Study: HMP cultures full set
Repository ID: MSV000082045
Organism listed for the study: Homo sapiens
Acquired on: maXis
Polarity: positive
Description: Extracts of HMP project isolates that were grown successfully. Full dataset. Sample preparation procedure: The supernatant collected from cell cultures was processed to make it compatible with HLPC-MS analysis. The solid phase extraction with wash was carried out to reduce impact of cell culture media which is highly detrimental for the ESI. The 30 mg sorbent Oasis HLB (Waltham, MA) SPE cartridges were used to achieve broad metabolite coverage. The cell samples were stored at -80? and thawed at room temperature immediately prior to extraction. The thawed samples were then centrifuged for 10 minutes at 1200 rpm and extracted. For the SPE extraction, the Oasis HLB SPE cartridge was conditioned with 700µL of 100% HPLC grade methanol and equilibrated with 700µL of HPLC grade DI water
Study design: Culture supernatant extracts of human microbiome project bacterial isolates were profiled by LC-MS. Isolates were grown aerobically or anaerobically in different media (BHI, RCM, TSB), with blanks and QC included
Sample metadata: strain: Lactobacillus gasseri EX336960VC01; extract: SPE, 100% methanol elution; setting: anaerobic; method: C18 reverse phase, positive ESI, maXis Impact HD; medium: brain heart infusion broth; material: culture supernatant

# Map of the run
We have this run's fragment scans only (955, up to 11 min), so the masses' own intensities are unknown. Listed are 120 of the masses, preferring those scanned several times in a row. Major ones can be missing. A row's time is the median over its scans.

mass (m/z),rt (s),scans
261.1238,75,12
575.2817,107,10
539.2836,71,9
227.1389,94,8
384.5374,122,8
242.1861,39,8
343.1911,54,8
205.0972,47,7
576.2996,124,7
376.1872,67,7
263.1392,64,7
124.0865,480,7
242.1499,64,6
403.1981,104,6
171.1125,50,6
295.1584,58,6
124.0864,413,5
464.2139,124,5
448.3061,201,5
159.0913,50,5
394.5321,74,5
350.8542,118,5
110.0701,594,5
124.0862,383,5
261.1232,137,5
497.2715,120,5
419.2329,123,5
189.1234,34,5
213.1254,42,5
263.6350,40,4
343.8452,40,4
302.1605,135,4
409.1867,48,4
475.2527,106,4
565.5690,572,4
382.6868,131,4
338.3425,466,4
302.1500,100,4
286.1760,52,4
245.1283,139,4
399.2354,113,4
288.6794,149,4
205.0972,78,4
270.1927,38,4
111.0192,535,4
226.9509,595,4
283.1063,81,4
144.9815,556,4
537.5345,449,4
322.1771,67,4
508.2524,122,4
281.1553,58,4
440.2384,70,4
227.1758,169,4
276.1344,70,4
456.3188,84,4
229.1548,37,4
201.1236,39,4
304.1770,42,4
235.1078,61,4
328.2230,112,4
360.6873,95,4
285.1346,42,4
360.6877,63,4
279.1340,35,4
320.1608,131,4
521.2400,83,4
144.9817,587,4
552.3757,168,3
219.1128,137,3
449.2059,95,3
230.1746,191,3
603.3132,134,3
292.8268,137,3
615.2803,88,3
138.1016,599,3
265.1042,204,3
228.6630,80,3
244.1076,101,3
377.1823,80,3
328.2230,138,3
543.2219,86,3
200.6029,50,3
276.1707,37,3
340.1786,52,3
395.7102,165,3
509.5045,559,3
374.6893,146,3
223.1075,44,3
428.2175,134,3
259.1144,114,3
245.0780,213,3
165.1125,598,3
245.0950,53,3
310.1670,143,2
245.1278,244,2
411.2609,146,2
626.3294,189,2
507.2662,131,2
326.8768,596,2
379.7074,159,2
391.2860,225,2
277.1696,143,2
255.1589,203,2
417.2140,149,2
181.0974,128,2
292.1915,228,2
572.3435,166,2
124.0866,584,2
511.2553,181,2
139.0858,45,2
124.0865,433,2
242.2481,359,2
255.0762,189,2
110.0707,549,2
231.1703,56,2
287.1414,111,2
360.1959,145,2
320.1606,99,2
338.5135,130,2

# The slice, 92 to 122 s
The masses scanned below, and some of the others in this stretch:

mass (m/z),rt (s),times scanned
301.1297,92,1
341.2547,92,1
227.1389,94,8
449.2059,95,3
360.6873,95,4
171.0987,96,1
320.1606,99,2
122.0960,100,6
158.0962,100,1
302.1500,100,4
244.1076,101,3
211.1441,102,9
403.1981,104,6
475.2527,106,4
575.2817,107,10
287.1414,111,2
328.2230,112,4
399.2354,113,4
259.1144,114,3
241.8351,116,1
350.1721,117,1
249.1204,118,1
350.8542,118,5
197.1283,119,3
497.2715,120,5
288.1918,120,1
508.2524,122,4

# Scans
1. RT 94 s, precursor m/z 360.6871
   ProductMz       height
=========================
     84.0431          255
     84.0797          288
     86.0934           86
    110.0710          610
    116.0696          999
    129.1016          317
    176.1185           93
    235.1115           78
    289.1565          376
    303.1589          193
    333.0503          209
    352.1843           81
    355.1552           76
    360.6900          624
By mass alone: 116.0696 C5H10NO2+, 84.0797 C5H10N+.

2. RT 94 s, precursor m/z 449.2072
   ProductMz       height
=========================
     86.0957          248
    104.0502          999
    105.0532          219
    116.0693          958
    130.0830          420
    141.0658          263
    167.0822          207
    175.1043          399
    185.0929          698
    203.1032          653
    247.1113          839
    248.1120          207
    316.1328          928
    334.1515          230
Likely CSCCC(NC(=O)C(NC(=O)C(N)C(C)O)C(C)O)C(=O)N1CCCC1C(=O)O or a close isomer (C18H32N4O7S, [M+H]+). Likely class: Carboxylic acids and derivatives.
Peak assignments: m/z 86.0957 C5H12N+; m/z 104.0502 C7H6N+; m/z 116.0693 C5H10NO2+; m/z 141.0658 C6H9N2O2+; m/z 167.0822 C8H11N2O2+; m/z 185.0929 C11H11N3+•; m/z 203.1032 C8H15N2O4+; m/z 247.1113 C10H19N2O3S+; m/z 334.1515 C17H22N2O5+•

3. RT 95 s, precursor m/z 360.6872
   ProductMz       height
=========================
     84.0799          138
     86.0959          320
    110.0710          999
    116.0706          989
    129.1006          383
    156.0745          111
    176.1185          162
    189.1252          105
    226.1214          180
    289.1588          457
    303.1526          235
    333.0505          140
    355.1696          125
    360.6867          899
By mass alone: 116.0706 C5H10NO2+, 86.0959 C5H12N+, 84.0799 C5H10N+.

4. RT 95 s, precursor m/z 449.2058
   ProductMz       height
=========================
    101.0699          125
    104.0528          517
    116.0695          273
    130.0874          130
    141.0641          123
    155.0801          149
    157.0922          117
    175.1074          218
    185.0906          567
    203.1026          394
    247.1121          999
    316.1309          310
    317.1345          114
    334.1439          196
Likely CSCCC(NC(=O)C(NC(=O)C(N)C(C)O)C(C)O)C(=O)N1CCCC1C(=O)O or a close isomer (C18H32N4O7S, [M+H]+). Likely class: Carboxylic acids and derivatives.
Peak assignments: m/z 101.0699 C4H9N2O+; m/z 104.0528 C4H10NS+; m/z 116.0695 C5H10NO2+; m/z 141.0641 C6H9N2O2+; m/z 155.0801 C7H11N2O2+; m/z 175.1074 C7H15N2O3+; m/z 185.0906 C8H13N2O3+; m/z 203.1026 C8H15N2O4+; m/z 247.1121 C10H19N2O3S+; m/z 316.1309 C13H22N3O4S+ (loss of C5H11NO3)

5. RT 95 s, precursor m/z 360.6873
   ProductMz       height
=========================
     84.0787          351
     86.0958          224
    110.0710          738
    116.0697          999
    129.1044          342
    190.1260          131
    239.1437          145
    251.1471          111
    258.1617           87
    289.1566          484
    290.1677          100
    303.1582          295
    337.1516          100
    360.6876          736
By mass alone: 116.0697 C5H10NO2+, 86.0958 C5H12N+.

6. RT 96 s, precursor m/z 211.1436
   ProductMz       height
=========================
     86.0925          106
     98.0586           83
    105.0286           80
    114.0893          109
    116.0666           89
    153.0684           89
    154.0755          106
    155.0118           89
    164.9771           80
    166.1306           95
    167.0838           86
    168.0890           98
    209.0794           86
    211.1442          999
Ion formula probably C11H19N2O2+.

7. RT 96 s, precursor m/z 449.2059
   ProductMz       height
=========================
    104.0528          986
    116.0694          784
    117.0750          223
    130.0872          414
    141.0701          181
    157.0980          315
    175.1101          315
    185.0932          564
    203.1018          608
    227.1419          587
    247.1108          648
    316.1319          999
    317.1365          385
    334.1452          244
Likely CSCCC(NC(=O)C(NC(=O)C(N)C(C)O)C(C)O)C(=O)N1CCCC1C(=O)O or a close isomer (C18H32N4O7S, [M+H]+). Likely class: Carboxylic acids and derivatives.
Peak assignments: m/z 104.0528 C4H10NS+; m/z 116.0694 C5H10NO2+; m/z 141.0701 C11H9+; m/z 185.0932 C11H11N3+•; m/z 203.1018 C8H15N2O4+; m/z 227.1419 C16H19O+; m/z 247.1108 C10H19N2O3S+; m/z 316.1319 C13H22N3O4S+ (loss of C5H11NO3)

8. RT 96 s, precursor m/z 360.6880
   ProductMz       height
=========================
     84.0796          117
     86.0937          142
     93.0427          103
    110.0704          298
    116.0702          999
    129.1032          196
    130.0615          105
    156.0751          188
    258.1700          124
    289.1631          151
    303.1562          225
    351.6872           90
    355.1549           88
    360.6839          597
By mass alone: 116.0702 C5H10NO2+, 84.0796 C5H10N+.

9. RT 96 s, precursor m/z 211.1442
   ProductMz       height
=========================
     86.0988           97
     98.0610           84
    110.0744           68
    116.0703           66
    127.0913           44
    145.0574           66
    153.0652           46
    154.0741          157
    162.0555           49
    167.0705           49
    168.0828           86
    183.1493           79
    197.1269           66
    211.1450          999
[M+H]+ of C11H18N2O2; a weak lead is Cyclo(proline-leucine), CC(C)CC1NC(=O)C2CCCN2C1=O or something close to it.

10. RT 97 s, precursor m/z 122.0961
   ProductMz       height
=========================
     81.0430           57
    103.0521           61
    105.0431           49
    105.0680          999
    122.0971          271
Ion formula probably C8H12N+. A better scan would help confirm this.

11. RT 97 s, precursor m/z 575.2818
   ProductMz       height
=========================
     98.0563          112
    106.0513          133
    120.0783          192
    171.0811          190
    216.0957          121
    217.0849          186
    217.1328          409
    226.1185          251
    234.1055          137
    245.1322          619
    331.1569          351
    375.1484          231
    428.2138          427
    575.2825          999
Ion formula probably C27H39N6O8+.
Peak assignments: m/z 106.0513 C6H6N2+•; m/z 171.0811 C12H11O+; m/z 217.0849 C13H13O3+; m/z 217.1328 C13H17N2O+; m/z 226.1185 C10H16N3O3+; m/z 245.1322 C19H17+; m/z 331.1569 C8H23N6O8+; m/z 375.1484 C14H23N4O8+; m/z 575.2825 precursor
Ranked candidates for C27H38N6O8 [M+H]+: NC(=O)CCC(NC(=O)C1CCCN1C(=O)C1CCCN1C(=O)C(N)Cc1ccccc1)C(=O)NC(CO)C(=O)O, p=0.29; something else, p=0.71

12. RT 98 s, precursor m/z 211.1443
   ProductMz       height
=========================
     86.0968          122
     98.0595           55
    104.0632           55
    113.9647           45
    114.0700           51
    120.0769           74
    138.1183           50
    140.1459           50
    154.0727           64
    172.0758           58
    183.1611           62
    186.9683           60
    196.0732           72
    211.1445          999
Ion C11H19N2O2+, likely [M+H]+ of C11H18N2O2; structure open.

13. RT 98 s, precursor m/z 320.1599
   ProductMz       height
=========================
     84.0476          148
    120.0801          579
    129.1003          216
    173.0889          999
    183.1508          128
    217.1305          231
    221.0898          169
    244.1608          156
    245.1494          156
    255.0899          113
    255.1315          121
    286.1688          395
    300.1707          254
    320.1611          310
Ion formula probably C16H22N3O4+.

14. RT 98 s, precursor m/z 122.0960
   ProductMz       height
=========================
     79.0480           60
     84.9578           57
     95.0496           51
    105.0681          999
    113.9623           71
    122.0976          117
Composition C8H12N+; not identified further. A better scan would help confirm this.

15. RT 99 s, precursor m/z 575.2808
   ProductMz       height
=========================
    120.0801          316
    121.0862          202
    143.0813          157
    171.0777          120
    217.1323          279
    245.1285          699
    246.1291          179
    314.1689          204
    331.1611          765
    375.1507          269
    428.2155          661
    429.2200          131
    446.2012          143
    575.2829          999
Ion formula probably C27H39N6O8+.
Peak assignments: m/z 121.0862 C5H13O3+; m/z 143.0813 C6H11N2O2+; m/z 171.0777 C10H9N3+•; m/z 217.1323 C13H17N2O+; m/z 245.1285 C14H17N2O2+; m/z 314.1689 C14H24N3O5+; m/z 331.1611 C13H23N4O6+; m/z 375.1507 C14H23N4O8+; m/z 446.2012 C21H28N5O6+ (loss of C6H11NO2); m/z 575.2829 precursor
Ranked candidates for C27H38N6O8 [M+H]+: NC(=O)CCC(NC(=O)C1CCCN1C(=O)C1CCCN1C(=O)C(N)Cc1ccccc1)C(=O)NC(CO)C(=O)O, p=0.32; something else, p=0.68

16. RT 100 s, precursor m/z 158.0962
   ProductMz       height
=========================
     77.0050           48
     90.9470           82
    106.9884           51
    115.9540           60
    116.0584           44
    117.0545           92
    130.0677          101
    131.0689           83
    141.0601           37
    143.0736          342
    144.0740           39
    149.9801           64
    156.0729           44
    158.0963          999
Ion C11H12N+, likely [M+H]+ of C11H11N; structure open.

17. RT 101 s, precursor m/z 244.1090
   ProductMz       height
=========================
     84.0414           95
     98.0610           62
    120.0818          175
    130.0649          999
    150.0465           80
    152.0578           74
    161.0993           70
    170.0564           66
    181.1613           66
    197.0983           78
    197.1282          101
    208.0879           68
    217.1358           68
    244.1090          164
Ion C13H14N3O2+, likely [M+H]+ of C13H13N3O2; structure open. A better scan would help confirm this.
Peak assignments: m/z 130.0649 C9H8N+ (loss of C4H6N2O2); m/z 244.1090 precursor

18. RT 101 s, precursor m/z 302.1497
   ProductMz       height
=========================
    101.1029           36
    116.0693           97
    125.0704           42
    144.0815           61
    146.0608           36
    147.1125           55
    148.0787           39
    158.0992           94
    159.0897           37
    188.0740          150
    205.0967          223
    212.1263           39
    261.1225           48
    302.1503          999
Composition C16H20N3O3+; not identified further. A better scan would help confirm this.

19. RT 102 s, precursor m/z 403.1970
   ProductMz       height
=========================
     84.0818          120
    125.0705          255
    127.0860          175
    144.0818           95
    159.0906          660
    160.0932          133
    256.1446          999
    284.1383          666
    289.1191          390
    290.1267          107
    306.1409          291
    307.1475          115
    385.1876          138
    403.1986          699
[M+H]+ of C20H26N4O5; a weak lead is CC(O)C(NC(=O)C(Cc1c[nH]c2ccccc12)NC(=O)C1CCCN1)C(=O)O or something close to it. Likely class: Carboxylic acids and derivatives.
Peak assignments: m/z 125.0705 C6H9N2O+; m/z 127.0860 C6H11N2O+; m/z 159.0906 C10H11N2+; m/z 256.1446 C15H18N3O+ (loss of C5H9NO4); m/z 284.1383 C16H18N3O2+ (loss of C4H9NO3); m/z 289.1191 C15H17N2O4+ (loss of C5H10N2O); m/z 290.1267 C18H16N3O+; m/z 385.1876 C20H25N4O4+ (loss of H2O); m/z 403.1986 precursor

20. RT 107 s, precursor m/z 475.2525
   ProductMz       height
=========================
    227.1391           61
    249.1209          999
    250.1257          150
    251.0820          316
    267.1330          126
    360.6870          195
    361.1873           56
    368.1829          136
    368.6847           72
Composition C22H36N4NaO6+; not identified further. A better scan would help confirm this.

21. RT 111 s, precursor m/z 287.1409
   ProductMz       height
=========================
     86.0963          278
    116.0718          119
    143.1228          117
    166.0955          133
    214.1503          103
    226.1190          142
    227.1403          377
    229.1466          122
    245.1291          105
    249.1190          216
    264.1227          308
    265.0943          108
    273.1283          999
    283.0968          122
Precursor loses C2H2O to 245.1291. By mass alone: 86.0963 C5H12N+.

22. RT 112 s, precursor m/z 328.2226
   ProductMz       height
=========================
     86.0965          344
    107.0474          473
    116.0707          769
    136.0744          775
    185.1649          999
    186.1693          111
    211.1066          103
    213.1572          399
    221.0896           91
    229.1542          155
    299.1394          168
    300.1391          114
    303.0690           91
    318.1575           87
Ion C16H30N3O4+, likely [M+H]+ of C16H29N3O4; structure open. A better scan would help confirm this.
Peak assignments: m/z 86.0965 C5H12N+; m/z 107.0474 C5H5N3+•; m/z 116.0707 C5H10NO2+; m/z 136.0744 C8H10NO+ (loss of C8H20N2O3); m/z 185.1649 C10H21N2O+ (loss of C6H9NO3); m/z 211.1066 C10H15N2O3+ (loss of C6H15NO); m/z 229.1542 C11H21N2O3+ (loss of C5H9NO)
Ranked candidates for C16H29N3O4 [M+H]+: Ile-Val-Pro, CCC(C)C(N)C(=O)NC(C(=O)N1CCCC1C(=O)O)C(C)C, p=0.15; Leu-Val-Pro, CC(C)CC(N)C(=O)NC(C(=O)N1CCCC1C(=O)O)C(C)C, p=0.13; Val-Leu-Pro, CC(C)CC(NC(=O)C(N)C(C)C)C(=O)N1CCCC1C(=O)O, p=0.08; Val-Ile-Pro, CCC(C)C(NC(=O)C(N)C(C)C)C(=O)N1CCCC1C(=O)O, p=0.07; something else, p=0.57

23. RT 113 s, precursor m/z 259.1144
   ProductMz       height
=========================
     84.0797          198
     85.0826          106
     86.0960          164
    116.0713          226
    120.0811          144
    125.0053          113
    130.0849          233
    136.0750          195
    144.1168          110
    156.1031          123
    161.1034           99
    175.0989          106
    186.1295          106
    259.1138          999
By mass alone: 86.0960 C5H12N+, 84.0797 C5H10N+.

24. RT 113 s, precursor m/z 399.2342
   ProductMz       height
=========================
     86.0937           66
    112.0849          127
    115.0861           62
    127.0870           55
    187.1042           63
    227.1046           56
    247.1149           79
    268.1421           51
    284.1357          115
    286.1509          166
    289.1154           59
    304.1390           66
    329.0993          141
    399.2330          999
Ion C17H31N6O5+, likely [M+H]+ of C17H30N6O5; structure open. A better scan would help confirm this.
Peak assignments: m/z 115.0861 C5H11N2O+; m/z 127.0870 C6H11N2O+; m/z 247.1149 C7H15N6O4+ (loss of C10H16O); m/z 286.1509 C11H20N5O4+ (loss of C6H11NO); m/z 304.1390 C14H18N5O3+; m/z 399.2330 precursor

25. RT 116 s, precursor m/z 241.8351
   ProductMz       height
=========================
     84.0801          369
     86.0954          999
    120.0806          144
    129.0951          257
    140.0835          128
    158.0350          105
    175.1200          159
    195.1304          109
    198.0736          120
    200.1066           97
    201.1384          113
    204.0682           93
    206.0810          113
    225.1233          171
Unassigned.

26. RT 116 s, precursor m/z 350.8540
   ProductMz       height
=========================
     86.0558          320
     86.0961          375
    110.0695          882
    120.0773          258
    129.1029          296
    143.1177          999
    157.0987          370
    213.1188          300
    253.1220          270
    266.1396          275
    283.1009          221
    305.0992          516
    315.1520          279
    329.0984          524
By mass alone: 129.1029 C6H13N2O+, 86.0961 C5H12N+.

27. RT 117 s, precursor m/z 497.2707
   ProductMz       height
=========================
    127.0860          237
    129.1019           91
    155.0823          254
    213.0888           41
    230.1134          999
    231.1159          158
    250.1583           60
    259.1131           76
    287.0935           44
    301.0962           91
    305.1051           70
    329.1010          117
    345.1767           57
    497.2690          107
[M+H]+ of C22H36N6O7; a weak lead is CCC(C)C(NC(=O)C1CCCN1C(=O)CN)C(=O)N1CCCC1C(=O)NC(CC(N)=O)C(=O)O or something close to it. Likely class: Polypeptides.
Peak assignments: m/z 127.0860 C6H11N2O+; m/z 129.1019 C6H13N2O+; m/z 230.1134 C9H16N3O4+; m/z 250.1583 C18H20N+; m/z 259.1131 C8H15N6O4+; m/z 345.1767 C14H25N4O6+ (loss of C8H12N2O); m/z 497.2690 precursor

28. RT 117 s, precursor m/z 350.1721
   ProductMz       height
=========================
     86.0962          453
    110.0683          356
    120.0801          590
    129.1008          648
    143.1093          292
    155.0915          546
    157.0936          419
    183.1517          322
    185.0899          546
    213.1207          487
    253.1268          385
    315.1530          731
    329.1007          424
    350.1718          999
Ion formula probably C17H24N3O5+. A better scan would help confirm this.

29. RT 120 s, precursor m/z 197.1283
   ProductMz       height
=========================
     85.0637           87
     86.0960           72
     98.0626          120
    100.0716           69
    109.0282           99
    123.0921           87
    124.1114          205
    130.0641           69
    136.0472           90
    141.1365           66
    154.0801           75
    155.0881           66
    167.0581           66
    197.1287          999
Ion C10H17N2O2+, likely [M+H]+ of C10H16N2O2; structure open.

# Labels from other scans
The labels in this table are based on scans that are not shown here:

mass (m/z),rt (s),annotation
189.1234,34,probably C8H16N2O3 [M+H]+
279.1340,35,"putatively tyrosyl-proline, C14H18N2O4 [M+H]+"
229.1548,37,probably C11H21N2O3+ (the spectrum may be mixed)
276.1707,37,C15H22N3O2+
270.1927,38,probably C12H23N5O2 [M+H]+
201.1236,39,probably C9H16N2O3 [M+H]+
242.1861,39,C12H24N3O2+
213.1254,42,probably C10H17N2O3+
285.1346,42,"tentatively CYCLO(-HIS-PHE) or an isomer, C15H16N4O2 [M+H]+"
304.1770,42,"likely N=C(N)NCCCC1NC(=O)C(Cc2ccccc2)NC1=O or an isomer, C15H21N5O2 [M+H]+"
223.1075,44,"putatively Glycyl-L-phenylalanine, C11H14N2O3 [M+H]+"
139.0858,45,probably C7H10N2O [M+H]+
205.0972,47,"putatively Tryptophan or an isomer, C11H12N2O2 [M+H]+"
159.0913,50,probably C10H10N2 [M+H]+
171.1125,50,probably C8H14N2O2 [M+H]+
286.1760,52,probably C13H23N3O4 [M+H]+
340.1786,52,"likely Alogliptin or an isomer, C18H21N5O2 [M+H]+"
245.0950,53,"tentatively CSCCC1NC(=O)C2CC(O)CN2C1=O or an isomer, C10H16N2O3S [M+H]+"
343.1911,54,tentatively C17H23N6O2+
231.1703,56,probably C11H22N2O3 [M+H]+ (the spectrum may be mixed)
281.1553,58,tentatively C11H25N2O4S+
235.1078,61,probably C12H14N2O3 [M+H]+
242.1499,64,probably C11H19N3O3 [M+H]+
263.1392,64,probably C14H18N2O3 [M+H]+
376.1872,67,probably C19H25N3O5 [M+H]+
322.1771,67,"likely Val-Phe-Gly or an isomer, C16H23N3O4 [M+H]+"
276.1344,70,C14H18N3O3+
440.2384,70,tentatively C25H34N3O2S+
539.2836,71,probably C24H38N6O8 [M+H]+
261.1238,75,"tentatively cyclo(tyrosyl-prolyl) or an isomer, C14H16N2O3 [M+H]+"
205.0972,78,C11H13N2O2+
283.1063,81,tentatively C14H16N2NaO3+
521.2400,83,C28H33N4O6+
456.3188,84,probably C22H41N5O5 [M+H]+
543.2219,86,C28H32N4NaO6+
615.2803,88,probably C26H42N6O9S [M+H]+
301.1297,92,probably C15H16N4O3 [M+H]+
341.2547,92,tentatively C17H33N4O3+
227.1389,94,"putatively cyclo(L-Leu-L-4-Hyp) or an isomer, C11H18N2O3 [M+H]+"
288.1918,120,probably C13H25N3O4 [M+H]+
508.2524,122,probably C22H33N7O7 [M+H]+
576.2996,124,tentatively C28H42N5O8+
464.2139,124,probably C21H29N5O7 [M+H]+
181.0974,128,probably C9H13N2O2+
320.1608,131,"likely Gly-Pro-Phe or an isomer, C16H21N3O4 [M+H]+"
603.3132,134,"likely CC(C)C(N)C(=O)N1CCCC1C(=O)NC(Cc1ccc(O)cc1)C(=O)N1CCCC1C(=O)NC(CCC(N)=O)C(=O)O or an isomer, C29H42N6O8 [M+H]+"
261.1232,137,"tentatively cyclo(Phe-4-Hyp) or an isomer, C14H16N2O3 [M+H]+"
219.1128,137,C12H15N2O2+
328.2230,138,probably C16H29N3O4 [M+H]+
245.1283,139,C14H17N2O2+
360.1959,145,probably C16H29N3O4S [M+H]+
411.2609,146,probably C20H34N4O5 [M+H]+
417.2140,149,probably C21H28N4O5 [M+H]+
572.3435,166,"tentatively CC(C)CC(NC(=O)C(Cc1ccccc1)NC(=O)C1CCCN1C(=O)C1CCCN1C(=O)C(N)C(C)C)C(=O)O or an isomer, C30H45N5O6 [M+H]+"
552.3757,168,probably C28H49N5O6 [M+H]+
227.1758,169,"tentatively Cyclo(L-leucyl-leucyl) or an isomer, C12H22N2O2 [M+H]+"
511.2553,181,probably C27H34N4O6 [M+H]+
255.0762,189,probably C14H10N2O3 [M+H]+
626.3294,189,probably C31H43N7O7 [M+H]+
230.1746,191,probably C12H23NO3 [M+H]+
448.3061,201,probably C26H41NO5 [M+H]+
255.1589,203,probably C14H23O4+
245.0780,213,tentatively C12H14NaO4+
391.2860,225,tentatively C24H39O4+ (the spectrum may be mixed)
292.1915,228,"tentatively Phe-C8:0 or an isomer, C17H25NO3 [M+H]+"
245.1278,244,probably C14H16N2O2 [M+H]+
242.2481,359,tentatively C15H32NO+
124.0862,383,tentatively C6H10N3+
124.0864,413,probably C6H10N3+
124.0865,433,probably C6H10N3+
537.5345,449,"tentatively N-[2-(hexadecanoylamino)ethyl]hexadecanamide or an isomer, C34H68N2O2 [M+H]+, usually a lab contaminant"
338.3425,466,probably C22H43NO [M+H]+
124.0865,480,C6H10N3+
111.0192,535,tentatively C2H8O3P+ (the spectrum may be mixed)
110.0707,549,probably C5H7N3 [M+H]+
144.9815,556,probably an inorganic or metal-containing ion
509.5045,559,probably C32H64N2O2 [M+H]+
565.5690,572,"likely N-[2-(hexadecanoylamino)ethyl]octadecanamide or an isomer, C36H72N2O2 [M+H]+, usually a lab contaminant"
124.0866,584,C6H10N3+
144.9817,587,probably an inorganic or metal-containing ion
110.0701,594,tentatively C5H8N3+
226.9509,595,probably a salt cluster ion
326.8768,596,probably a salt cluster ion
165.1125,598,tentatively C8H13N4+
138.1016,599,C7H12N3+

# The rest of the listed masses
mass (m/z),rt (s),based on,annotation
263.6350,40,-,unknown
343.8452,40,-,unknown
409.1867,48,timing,probably [2M+H]+ of the molecule that gives 205.0972 (putatively Tryptophan or an isomer)
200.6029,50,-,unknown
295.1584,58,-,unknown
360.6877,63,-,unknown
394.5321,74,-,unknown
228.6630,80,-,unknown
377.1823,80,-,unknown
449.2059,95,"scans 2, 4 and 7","likely CSCCC(NC(=O)C(NC(=O)C(N)C(C)O)C(C)O)C(=O)N1CCCC1C(=O)O or an isomer, C18H32N4O7S [M+H]+"
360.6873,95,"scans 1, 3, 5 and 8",unknown
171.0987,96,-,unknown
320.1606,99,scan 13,tentatively C16H22N3O4+
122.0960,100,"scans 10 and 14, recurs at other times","tentatively C8H12N+ (perhaps background, or a peak's tail)"
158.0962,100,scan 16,probably C11H11N [M+H]+
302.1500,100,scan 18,probably C16H20N3O3+
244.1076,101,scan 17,probably C13H13N3O2 [M+H]+
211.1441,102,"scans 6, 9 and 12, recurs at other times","tentatively Cyclo(proline-leucine) or an isomer, C11H18N2O2 [M+H]+ (perhaps background, or a peak's tail)"
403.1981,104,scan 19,"tentatively CC(O)C(NC(=O)C(Cc1c[nH]c2ccccc12)NC(=O)C1CCCN1)C(=O)O or an isomer, C20H26N4O5 [M+H]+"
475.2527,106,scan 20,probably C22H36N4NaO6+
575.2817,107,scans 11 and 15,tentatively C27H39N6O8+
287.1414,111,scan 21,unknown
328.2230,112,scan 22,probably C16H29N3O4 [M+H]+
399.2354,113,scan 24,probably C17H30N6O5 [M+H]+
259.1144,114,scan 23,unknown
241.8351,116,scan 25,unknown
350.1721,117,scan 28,tentatively C17H24N3O5+
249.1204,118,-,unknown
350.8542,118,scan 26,unknown
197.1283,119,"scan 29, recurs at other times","probably C10H16N2O2 [M+H]+ (perhaps background, or a peak's tail)"
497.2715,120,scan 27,"tentatively CCC(C)C(NC(=O)C1CCCN1C(=O)CN)C(=O)N1CCCC1C(=O)NC(CC(N)=O)C(=O)O or an isomer, C22H36N6O7 [M+H]+"
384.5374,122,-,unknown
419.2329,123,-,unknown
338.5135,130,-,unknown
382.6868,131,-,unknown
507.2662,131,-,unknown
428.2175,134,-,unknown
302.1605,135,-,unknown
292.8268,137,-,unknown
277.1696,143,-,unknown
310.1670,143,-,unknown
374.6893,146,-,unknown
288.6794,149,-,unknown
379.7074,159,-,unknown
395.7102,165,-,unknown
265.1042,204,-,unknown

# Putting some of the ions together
- At 47 s, 2 masses probably come from one molecule, putatively Tryptophan or an isomer (C11H12N2O2): 205.0972 [M+H]+ and 409.1867 [2M+H]+.